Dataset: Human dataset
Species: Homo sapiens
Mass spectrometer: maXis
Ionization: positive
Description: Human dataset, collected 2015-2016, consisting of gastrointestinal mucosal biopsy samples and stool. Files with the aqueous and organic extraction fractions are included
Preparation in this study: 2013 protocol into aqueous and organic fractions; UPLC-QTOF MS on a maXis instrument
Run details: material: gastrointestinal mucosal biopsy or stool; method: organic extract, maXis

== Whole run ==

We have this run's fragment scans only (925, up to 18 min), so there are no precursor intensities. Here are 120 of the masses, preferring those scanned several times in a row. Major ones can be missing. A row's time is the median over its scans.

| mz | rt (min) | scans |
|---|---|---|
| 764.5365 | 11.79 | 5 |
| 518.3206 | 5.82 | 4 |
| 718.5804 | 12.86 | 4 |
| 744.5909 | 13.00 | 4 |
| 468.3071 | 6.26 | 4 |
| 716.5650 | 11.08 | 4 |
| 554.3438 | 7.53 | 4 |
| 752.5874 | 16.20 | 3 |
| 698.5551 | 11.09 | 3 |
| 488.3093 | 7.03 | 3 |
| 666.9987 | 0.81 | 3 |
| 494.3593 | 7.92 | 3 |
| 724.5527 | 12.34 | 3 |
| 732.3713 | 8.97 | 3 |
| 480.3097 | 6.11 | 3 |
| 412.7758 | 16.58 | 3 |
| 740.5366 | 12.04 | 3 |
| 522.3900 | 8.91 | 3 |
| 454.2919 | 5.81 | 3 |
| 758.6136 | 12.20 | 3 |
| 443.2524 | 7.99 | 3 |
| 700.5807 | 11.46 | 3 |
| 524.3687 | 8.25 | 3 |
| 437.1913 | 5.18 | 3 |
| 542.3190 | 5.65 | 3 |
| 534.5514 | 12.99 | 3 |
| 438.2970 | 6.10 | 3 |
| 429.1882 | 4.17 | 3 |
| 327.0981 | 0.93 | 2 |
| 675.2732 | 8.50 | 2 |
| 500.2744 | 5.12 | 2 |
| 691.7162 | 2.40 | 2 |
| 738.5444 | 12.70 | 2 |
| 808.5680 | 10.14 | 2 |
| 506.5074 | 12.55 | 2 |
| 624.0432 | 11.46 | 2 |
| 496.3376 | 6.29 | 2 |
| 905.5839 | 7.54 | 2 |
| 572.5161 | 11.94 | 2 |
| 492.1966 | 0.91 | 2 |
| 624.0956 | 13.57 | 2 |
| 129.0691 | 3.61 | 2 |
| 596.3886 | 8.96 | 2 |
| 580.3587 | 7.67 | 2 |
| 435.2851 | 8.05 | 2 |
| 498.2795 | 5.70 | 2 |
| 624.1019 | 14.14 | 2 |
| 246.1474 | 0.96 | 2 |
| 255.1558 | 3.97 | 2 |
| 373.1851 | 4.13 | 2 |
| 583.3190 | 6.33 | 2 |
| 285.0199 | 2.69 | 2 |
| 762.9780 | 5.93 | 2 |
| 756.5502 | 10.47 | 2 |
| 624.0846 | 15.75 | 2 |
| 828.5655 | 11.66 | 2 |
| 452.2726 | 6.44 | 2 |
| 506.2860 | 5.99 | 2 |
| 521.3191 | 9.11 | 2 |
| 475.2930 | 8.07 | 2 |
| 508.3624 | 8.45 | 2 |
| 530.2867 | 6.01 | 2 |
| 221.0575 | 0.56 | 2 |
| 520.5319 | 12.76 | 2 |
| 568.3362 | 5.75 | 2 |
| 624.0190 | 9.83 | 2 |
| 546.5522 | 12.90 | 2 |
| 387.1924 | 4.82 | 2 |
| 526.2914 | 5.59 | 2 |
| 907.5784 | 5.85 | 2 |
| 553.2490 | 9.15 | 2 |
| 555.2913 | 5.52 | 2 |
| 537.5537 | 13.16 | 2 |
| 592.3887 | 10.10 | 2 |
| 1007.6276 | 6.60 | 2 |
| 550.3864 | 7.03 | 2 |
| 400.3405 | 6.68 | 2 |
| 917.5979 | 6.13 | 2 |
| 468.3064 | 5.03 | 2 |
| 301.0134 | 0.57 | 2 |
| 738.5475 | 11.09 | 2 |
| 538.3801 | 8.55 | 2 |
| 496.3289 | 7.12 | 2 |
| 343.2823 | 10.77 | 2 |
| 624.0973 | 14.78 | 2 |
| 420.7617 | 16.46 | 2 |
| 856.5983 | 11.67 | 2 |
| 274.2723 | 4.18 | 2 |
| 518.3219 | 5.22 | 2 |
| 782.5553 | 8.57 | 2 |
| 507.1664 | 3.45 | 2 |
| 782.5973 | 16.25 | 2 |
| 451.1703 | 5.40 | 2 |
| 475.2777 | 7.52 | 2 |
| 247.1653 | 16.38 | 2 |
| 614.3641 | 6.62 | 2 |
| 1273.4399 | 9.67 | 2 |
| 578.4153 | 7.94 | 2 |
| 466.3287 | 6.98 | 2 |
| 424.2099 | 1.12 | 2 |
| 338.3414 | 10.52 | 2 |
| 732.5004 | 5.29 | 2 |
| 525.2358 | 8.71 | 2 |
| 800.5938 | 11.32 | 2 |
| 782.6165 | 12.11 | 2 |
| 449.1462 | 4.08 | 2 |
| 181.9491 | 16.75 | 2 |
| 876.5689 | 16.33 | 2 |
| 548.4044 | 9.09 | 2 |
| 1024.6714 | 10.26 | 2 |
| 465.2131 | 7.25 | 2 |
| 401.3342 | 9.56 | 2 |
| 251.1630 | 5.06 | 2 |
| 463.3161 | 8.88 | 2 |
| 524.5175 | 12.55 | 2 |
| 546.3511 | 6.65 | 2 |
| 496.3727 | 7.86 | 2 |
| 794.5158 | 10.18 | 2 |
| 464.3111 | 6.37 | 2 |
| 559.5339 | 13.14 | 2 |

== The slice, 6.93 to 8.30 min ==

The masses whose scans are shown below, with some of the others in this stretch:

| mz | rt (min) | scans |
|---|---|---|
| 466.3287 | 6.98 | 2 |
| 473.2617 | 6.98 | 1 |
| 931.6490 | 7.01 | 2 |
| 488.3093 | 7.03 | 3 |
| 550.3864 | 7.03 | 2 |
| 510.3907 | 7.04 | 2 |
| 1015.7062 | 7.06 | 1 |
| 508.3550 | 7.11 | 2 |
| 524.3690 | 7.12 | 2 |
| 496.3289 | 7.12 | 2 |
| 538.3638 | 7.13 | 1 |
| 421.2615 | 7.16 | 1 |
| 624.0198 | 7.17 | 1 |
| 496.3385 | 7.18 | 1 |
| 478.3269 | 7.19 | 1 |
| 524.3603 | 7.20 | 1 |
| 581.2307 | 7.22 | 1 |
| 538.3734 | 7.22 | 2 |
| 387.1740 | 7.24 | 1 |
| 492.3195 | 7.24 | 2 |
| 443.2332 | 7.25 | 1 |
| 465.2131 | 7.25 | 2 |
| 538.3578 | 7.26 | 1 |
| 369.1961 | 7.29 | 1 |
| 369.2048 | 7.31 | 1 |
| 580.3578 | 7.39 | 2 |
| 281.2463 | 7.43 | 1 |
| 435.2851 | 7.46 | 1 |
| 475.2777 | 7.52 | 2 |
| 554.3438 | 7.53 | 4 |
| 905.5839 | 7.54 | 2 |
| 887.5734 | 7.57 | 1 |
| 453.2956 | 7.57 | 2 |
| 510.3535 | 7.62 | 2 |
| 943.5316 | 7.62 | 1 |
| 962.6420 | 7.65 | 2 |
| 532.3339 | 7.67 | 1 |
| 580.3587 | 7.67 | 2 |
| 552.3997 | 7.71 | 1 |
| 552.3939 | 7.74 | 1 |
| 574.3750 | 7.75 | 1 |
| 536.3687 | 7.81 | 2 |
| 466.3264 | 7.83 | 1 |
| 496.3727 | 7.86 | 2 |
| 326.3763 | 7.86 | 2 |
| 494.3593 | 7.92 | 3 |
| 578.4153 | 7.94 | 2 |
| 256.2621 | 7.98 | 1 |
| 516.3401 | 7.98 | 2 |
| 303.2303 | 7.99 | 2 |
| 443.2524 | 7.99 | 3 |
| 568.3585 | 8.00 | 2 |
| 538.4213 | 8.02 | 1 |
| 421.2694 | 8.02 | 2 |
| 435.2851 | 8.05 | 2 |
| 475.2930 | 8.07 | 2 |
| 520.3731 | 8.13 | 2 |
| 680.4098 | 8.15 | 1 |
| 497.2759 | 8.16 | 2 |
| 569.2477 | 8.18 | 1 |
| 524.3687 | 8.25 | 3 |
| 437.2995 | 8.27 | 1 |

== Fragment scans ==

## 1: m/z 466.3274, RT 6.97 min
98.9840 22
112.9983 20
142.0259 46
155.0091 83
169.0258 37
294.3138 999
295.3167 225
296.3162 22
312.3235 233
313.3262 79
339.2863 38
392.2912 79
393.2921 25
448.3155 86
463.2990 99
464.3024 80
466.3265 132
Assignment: Composition C23H49NO6P+; not identified further. Confidence 1.00.
Annotated peaks:
  142.0259: C2H9NO4P+
  155.0091: C3H8O5P+
  294.3138: C20H40N+
  312.3235: C20H42NO+
  392.2912: C20H43NO4P+
  448.3155: C23H47NO5P+
  466.3265: precursor

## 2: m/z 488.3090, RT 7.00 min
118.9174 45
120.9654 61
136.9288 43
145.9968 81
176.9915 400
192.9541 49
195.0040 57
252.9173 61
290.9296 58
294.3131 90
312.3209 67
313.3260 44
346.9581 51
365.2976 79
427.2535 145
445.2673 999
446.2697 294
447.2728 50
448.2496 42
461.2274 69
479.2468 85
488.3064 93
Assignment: A weak lead: LPE O-18:1, C23H48NO6P, [M+Na]+. Confidence 0.67.
Annotated peaks:
  145.9968: C2H6NNaO3P+
  176.9915: C3H7NaO5P+
  294.3131: C20H40N+
  365.2976: C21H42NaO3+
  427.2535: C21H41NaO5P+
  445.2673: C21H43NaO6P+
  488.3064: precursor

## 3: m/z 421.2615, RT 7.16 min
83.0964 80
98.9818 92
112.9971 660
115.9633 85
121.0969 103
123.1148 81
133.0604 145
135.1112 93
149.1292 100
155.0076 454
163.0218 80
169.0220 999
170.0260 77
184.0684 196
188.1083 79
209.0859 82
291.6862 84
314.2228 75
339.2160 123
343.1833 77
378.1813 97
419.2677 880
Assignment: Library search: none. No confident formula. By mass alone: 169.0220 C6H5N2O4+, 135.1112 C5H15N2O2+.

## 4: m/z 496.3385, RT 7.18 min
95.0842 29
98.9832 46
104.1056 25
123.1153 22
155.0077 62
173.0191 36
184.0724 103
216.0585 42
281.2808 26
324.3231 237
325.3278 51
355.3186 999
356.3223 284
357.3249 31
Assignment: Composition C24H51NO7P+; not identified further. Confidence 1.00. Likely class: Glycerophospholipids.
Annotated peaks:
  98.9832: H4O4P+
  184.0724: C5H15NO4P+
  324.3231: C21H42NO+
  355.3186: C22H43O3+

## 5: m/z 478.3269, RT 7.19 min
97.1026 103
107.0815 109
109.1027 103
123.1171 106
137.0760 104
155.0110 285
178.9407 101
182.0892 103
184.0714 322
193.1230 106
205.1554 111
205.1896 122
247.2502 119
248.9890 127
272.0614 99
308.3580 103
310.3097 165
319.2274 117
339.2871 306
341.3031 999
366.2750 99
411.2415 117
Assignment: Best ion formula, uncertain: C24H49NO6P+. This ion alone may not settle the call. Confidence 0.77.
Annotated peaks:
  123.1171: C9H15+
  184.0714: C5H15NO4P+
  193.1230: C12H17O2+
  310.3097: C20H40NO+
  339.2871: C21H39O3+
  341.3031: C21H41O3+
  366.2750: C18H41NO4P+

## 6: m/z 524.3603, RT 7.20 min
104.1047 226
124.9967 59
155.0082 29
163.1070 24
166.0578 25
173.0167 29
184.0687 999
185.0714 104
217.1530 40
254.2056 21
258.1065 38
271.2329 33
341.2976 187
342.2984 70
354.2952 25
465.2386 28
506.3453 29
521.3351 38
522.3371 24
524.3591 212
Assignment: Best ion formula, uncertain: C26H53NO7P+. What was isolated is the M+2 isotope of that ion.

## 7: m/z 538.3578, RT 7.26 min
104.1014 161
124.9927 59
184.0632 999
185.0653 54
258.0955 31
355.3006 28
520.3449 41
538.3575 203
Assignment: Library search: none. Ranked ion formulas (unconfirmed): C30H52NO5S+ 0.11.

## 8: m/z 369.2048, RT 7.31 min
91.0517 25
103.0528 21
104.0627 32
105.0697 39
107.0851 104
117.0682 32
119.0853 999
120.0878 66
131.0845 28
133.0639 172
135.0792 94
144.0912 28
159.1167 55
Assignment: Composition C23H29O4+; not identified further. Confidence 0.99.
Annotated peaks:
  107.0851: C8H11+
  119.0853: C9H11+
  133.0639: C9H9O+
  135.0792: C9H11O+
  159.1167: C12H15+
Structure candidates for C23H28O4 [M+H]+, most likely first:
  Cc1ccc(C2OCC3(CO2)COC(c2ccc(C)cc2C)OC3)c(C)c1 (0.06)
  Cc1cc(C)cc(C2OCC3(CO2)COC(c2cc(C)cc(C)c2)OC3)c1 (0.05)
  Cc1ccc(C2OCC3(CO2)COC(c2ccc(C)c(C)c2)OC3)cc1C (in silico) (0.05)
  Cc1ccc(C)c(C2OCC3(CO2)COC(c2cc(C)ccc2C)OC3)c1 (0.04)
  Cc1cccc(C)c1C1OCC2(CO1)COC(c1c(C)cccc1C)OC2 (0.03)
  something else (0.77)

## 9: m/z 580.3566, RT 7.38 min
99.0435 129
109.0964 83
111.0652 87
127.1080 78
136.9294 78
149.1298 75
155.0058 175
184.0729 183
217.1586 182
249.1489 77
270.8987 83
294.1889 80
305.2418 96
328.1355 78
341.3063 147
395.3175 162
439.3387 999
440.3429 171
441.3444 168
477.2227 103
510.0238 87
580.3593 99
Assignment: Composition C28H55NO9P+; not identified further. Confidence 0.91. Likely class: Glycerophospholipids. This scan alone may not settle the call.
Annotated peaks:
  99.0435: C5H7O2+
  217.1586: C15H21O+
  249.1489: C15H21O3+
  294.1889: C13H28NO6+
  341.3063: C21H41O3+
  439.3387: C26H47O5+
  580.3593: precursor

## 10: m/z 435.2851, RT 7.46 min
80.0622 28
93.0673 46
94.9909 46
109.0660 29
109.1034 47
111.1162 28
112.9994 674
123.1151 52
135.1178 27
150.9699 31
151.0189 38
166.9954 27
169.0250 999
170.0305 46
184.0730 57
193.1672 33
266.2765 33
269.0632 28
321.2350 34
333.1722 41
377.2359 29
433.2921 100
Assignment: Best ion formula, uncertain: C22H44O6P+. This scan alone may not settle the call. Confidence 0.67.
Annotated peaks:
  112.9994: CH6O4P+
  123.1151: C9H15+
  169.0250: C4H10O5P+

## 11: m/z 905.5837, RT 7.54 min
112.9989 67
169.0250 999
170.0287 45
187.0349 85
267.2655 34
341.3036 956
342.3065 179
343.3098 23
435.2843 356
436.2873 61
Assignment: Composition C44H91O14P2+; not identified further. Confidence 0.92.
Annotated peaks:
  112.9989: CH6O4P+
  169.0250: C4H10O5P+
  187.0349: C4H12O6P+
  341.3036: C21H41O3+

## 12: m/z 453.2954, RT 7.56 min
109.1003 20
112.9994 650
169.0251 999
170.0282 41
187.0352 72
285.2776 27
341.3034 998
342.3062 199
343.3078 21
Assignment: [M+H]+ of C22H45O7P; a weak lead is CCCCCCCCCCCCCCCCCC(=O)OCC(O)COP(=O)(O)OC or something close to it. Confidence 0.53.
Annotated peaks:
  112.9994: CH6O4P+
  169.0251: C4H10O5P+
  187.0352: C4H12O6P+
  341.3034: C21H41O3+
Structure candidates for C22H45O7P [M+H]+, most likely first:
  CCCCCCCCCCCCCCCCCC(=O)OCC(O)COP(=O)(O)OC (0.39)
  CCCCCCCCCCCCCCCCCC(=O)OC(CO)COP(=O)(O)OC (in silico) (0.03)
  something else (0.58)

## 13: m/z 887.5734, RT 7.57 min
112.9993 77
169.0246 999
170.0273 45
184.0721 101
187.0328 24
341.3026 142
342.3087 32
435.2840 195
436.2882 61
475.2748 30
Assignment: Best ion formula, uncertain: C44H89O13P2+. This ion alone may not settle the call. Confidence 0.83.
Annotated peaks:
  112.9993: CH6O4P+
  169.0246: C4H10O5P+
  341.3026: C21H41O3+

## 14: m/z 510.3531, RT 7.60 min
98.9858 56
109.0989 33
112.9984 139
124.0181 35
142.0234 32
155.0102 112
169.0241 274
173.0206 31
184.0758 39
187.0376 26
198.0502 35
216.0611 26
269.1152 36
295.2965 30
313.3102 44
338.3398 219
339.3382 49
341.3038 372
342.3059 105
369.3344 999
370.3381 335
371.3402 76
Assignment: LPE 20:0, C25H52NO7P, [M+H]+; lysophosphatidylethanolamine by its class-specific fragments. The spectrum gives chain length, not branching or attachment site.
Annotated peaks:
  112.9984: CH6O4P+
  155.0102: C3H8O5P+
  169.0241: C4H10O5P+
  313.3102: C20H41O2+
  338.3398: C22H44NO+
  341.3038: C21H41O3+
  369.3344: C23H45O3+

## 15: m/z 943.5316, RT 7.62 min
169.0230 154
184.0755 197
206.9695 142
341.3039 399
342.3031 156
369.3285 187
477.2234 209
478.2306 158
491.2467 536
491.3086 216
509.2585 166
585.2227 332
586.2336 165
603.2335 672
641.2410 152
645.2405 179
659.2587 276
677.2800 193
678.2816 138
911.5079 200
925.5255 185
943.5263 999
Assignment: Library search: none. No confident formula. Losses from the precursor: H2O to 925.5255, CH4O to 911.5079.

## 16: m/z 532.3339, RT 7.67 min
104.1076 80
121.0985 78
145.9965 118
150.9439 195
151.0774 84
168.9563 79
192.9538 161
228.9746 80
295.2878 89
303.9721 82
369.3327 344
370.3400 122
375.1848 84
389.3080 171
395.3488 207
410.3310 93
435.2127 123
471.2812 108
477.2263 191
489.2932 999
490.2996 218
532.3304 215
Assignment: Elutes with scan 14, and together they fit one molecule, C25H52NO7P, as [M+H]+ there and [M+Na]+ here. Likely the lipid LPE 20:0 (C25H52NO7P, [M+Na]+). Confidence 0.81.
Annotated peaks:
  104.1076: C5H14NO+
  145.9965: C2H6NNaO3P+
  369.3327: C23H45O3+
  375.1848: C16H33NaO6P+
  395.3488: C23H48NaO3+
  471.2812: C23H45NaO6P+
  489.2932: C23H47NaO7P+
  532.3304: precursor

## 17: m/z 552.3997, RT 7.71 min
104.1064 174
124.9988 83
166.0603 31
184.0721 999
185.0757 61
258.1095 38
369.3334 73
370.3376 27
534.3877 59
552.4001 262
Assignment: [M+H]+ of LPC 20:0, C28H58NO7P (rule-based lipid annotation).
Annotated peaks:
  104.1064: C5H14NO+
  124.9988: C2H6O4P+
  184.0721: C5H15NO4P+
  369.3334: C23H45O3+
  534.3877: C28H57NO6P+
  552.4001: precursor

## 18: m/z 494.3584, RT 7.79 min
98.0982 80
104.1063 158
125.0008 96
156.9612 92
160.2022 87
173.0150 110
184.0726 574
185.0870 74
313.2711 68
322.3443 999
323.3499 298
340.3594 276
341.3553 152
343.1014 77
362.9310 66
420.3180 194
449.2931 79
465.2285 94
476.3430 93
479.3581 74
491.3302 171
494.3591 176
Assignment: Composition C25H53NO6P+; not identified further. Confidence 0.98.
Annotated peaks:
  104.1063: C5H14NO+
  184.0726: C5H15NO4P+
  313.2711: C19H37O3+
  322.3443: C22H44N+
  420.3180: C22H47NO4P+
  476.3430: C25H51NO5P+
  494.3591: precursor

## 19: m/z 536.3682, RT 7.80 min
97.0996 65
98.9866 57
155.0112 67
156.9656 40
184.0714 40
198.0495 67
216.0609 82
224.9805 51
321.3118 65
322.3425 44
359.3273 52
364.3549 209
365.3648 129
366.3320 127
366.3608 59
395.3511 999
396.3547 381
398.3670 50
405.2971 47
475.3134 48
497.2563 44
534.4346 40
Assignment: Level 3: LPE 22:1 | C27H54NO7P | [M+H]+.
Annotated peaks:
  97.0996: C7H13+
  198.0495: C5H13NO5P+
  216.0609: C5H15NO6P+
  321.3118: C22H41O+
  322.3425: C22H44N+
  359.3273: C25H43O+
  364.3549: C24H46NO+
  366.3320: C23H44NO2+
  395.3511: C25H47O3+
  405.2971: C25H41O4+
  475.3134: C25H48O6P+

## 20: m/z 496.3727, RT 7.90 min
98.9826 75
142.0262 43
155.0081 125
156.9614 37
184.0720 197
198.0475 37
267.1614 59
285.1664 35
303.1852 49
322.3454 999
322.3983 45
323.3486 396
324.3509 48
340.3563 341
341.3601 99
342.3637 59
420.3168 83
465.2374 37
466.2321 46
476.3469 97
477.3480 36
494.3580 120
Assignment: Likely formula C25H54NO6P ([M+H]+, ion C25H55NO6P+). Confidence 0.94.
Annotated peaks:
  98.9826: H4O4P+
  142.0262: C2H9NO4P+
  155.0081: C3H8O5P+
  184.0720: C5H15NO4P+
  322.3454: C22H44N+
  340.3563: C22H46NO+

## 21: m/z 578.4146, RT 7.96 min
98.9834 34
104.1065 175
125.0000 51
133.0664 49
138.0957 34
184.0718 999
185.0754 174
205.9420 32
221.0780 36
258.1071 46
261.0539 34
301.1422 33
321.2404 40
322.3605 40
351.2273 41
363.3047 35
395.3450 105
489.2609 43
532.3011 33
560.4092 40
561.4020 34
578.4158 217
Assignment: lysophosphatidylcholine; LPC 22:1; C30H60NO7P; [M+H]+. Double-bond position and branching are not determined.
Annotated peaks:
  104.1065: C5H14NO+
  125.0000: C2H6O4P+
  184.0718: C5H15NO4P+
  258.1071: C8H21NO6P+
  351.2273: C17H36O5P+
  578.4158: precursor

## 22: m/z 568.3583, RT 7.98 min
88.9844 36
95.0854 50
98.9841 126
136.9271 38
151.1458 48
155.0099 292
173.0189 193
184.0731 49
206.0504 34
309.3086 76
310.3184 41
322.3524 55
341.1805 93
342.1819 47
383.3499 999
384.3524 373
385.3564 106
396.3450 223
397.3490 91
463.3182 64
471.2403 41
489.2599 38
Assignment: A weak lead: LPS 21:0, C27H54NO9P, [M+H]+. Confidence 0.68.
Annotated peaks:
  95.0854: C7H11+
  98.9841: H4O4P+
  151.1458: C11H19+
  155.0099: C3H8O5P+
  173.0189: C3H10O6P+
  383.3499: C24H47O3+
  396.3450: C24H46NO3+
  463.3182: C24H48O6P+

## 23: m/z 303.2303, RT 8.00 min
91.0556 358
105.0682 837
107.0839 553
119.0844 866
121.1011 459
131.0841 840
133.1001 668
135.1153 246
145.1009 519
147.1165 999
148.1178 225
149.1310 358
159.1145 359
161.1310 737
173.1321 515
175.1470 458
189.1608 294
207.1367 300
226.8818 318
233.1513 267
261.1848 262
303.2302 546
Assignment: Composition C20H31O2+; not identified further. Confidence 0.99.
Annotated peaks:
  105.0682: C8H9+
  107.0839: C8H11+
  119.0844: C9H11+
  121.1011: C9H13+
  131.0841: C10H11+
  133.1001: C10H13+
  135.1153: C10H15+
  145.1009: C11H13+
  147.1165: C11H15+
  149.1310: C11H17+
  159.1145: C12H15+
  161.1310: C12H17+
  173.1321: C13H17+
  175.1470: C13H19+
  207.1367: C13H19O2+
  233.1513: C15H21O2+
  261.1848: C17H25O2+
  303.2302: precursor

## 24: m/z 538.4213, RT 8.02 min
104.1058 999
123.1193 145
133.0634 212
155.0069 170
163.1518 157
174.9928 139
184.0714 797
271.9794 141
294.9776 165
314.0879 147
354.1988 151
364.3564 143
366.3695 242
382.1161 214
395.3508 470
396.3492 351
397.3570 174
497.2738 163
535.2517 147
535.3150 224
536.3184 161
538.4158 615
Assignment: Best ion formula, uncertain: C28H61NO6P+.

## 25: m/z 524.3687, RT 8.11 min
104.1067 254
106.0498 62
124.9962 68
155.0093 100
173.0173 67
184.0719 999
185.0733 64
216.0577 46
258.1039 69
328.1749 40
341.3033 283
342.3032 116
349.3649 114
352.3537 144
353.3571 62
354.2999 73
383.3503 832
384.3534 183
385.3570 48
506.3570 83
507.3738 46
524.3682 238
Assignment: Composition C26H55NO7P+; not identified further. Confidence 0.99.
Annotated peaks:
  104.1067: C5H14NO+
  106.0498: C3H8NO3+
  155.0093: C3H8O5P+
  184.0719: C5H15NO4P+
  341.3033: C21H41O3+
  352.3537: C23H46NO+
  354.2999: C21H40NO3+
  383.3503: C24H47O3+
  506.3570: C26H53NO6P+
  524.3682: precursor

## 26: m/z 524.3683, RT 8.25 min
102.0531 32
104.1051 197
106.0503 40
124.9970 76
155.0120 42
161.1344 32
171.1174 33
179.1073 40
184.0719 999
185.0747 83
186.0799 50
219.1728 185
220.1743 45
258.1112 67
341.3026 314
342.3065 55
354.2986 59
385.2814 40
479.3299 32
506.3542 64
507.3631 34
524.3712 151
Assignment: Lipid: LPC 18:0 (C26H54NO7P, [M+H]+).
Annotated peaks:
  104.1051: C5H14NO+
  179.1073: C11H15O2+
  184.0719: C5H15NO4P+
  219.1728: C15H23O+
  341.3026: C21H41O3+
  354.2986: C21H40NO3+
  506.3542: C26H53NO6P+
  524.3712: precursor

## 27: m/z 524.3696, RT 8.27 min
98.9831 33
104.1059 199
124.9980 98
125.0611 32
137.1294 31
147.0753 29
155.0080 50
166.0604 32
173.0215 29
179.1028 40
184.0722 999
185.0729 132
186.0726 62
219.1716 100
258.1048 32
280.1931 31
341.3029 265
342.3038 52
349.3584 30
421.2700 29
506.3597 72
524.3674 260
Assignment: [M+H]+ of LPC 18:0, C26H54NO7P (rule-based lipid annotation).
Annotated peaks:
  104.1059: C5H14NO+
  124.9980: C2H6O4P+
  155.0080: C3H8O5P+
  184.0722: C5H15NO4P+
  219.1716: C15H23O+
  341.3029: C21H41O3+
  506.3597: C26H53NO6P+
  524.3674: precursor

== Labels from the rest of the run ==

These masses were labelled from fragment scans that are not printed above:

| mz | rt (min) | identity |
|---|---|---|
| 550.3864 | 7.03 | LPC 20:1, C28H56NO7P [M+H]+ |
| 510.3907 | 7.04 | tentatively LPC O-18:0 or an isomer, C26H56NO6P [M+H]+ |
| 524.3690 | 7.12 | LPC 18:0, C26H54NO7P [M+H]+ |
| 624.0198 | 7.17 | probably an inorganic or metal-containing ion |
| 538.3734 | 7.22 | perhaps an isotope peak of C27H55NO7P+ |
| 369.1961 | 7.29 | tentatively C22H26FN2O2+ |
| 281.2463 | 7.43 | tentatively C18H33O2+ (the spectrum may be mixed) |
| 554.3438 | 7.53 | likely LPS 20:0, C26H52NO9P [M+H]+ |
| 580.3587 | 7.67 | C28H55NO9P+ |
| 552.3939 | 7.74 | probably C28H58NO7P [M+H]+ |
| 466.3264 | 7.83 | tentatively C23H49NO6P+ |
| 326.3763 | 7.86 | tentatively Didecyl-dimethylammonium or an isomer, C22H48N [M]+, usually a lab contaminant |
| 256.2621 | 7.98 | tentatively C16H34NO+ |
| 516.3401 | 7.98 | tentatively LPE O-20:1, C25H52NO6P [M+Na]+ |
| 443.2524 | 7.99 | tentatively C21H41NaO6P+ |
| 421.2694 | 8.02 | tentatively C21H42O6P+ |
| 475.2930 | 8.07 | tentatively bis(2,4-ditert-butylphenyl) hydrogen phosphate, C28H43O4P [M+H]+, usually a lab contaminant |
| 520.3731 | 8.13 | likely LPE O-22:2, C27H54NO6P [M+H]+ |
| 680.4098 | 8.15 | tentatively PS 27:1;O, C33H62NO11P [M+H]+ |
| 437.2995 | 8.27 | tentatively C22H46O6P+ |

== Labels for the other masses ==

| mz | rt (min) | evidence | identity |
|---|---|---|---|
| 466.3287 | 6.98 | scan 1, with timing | probably [M+H]+ of the molecule that gives 488.3093 (tentatively LPE O-18:1) |
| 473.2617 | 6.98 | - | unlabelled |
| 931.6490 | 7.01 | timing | probably [2M+H]+ of the molecule that gives 488.3093 (tentatively LPE O-18:1) |
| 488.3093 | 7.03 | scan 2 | tentatively LPE O-18:1, C23H48NO6P [M+Na]+ |
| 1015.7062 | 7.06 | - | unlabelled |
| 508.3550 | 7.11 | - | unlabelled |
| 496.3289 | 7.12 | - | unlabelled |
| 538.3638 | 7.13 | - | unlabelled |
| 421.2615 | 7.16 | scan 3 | unlabelled |
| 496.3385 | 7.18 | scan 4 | C24H51NO7P+ |
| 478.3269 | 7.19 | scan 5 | tentatively C24H49NO6P+ |
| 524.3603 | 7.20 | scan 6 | perhaps an isotope peak of C26H53NO7P+ |
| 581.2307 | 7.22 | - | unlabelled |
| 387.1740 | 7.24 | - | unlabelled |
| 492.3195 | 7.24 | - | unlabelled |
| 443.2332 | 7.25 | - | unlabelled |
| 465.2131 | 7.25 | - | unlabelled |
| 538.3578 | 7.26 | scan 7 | unlabelled |
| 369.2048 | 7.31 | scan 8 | C23H29O4+ |
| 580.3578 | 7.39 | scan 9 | probably C28H55NO9P+ |
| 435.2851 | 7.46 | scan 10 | tentatively C22H44O6P+ |
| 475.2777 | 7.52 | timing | probably [M+Na]+ of the molecule that gives 453.2956 (tentatively CCCCCCCCCCCCCCCCCC(=O)OCC(O)COP(=O)(O)OC or an isomer) |
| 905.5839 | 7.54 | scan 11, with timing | probably [2M+H]+ of the molecule that gives 453.2956 (tentatively CCCCCCCCCCCCCCCCCC(=O)OCC(O)COP(=O)(O)OC or an isomer) |
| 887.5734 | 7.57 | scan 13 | tentatively C44H89O13P2+ |
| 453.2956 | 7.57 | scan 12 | tentatively CCCCCCCCCCCCCCCCCC(=O)OCC(O)COP(=O)(O)OC or an isomer, C22H45O7P [M+H]+ |
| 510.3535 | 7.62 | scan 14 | LPE 20:0, C25H52NO7P [M+H]+ |
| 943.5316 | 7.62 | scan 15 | unlabelled |
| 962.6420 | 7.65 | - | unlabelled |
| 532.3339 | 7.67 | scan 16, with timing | probably [M+Na]+ of the molecule that gives 510.3535 (LPE 20:0) |
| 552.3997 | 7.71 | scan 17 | LPC 20:0, C28H58NO7P [M+H]+ |
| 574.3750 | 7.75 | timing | probably [M+Na]+ of the molecule that gives 552.3939 (C28H58NO7P) |
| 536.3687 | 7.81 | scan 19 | LPE 22:1, C27H54NO7P [M+H]+ |
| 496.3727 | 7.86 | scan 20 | probably C25H54NO6P [M+H]+ |
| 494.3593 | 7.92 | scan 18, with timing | probably [M+H]+ of the molecule that gives 516.3401 (tentatively LPE O-20:1) |
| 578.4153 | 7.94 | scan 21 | LPC 22:1, C30H60NO7P [M+H]+ |
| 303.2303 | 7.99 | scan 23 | C20H31O2+ |
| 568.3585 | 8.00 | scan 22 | tentatively LPS 21:0, C27H54NO9P [M+H]+ |
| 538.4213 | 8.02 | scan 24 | tentatively C28H61NO6P+ |
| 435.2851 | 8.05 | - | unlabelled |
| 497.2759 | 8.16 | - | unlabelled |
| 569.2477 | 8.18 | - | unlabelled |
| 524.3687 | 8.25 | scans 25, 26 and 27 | LPC 18:0, C26H54NO7P [M+H]+ |

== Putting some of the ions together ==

- At 7.03 min, 3 masses probably come from one molecule, tentatively LPE O-18:1 (C23H48NO6P): 488.3093 [M+Na]+, 466.3287 [M+H]+ and 931.6490 [2M+H]+.
- At 7.57 min, 3 masses probably come from one molecule, tentatively CCCCCCCCCCCCCCCCCC(=O)OCC(O)COP(=O)(O)OC or an isomer (C22H45O7P): 453.2956 [M+H]+, 475.2777 [M+Na]+ and 905.5839 [2M+H]+.
- At 7.62 min, 2 masses probably come from one molecule, LPE 20:0 (C25H52NO7P): 510.3535 [M+H]+ and 532.3339 [M+Na]+.
- At 7.74 min, 2 masses probably come from one molecule, C28H58NO7P: 552.3939 [M+H]+ and 574.3750 [M+Na]+.
- At 7.98 min, 2 masses probably come from one molecule, tentatively LPE O-20:1 (C25H52NO6P): 516.3401 [M+Na]+ and 494.3593 [M+H]+.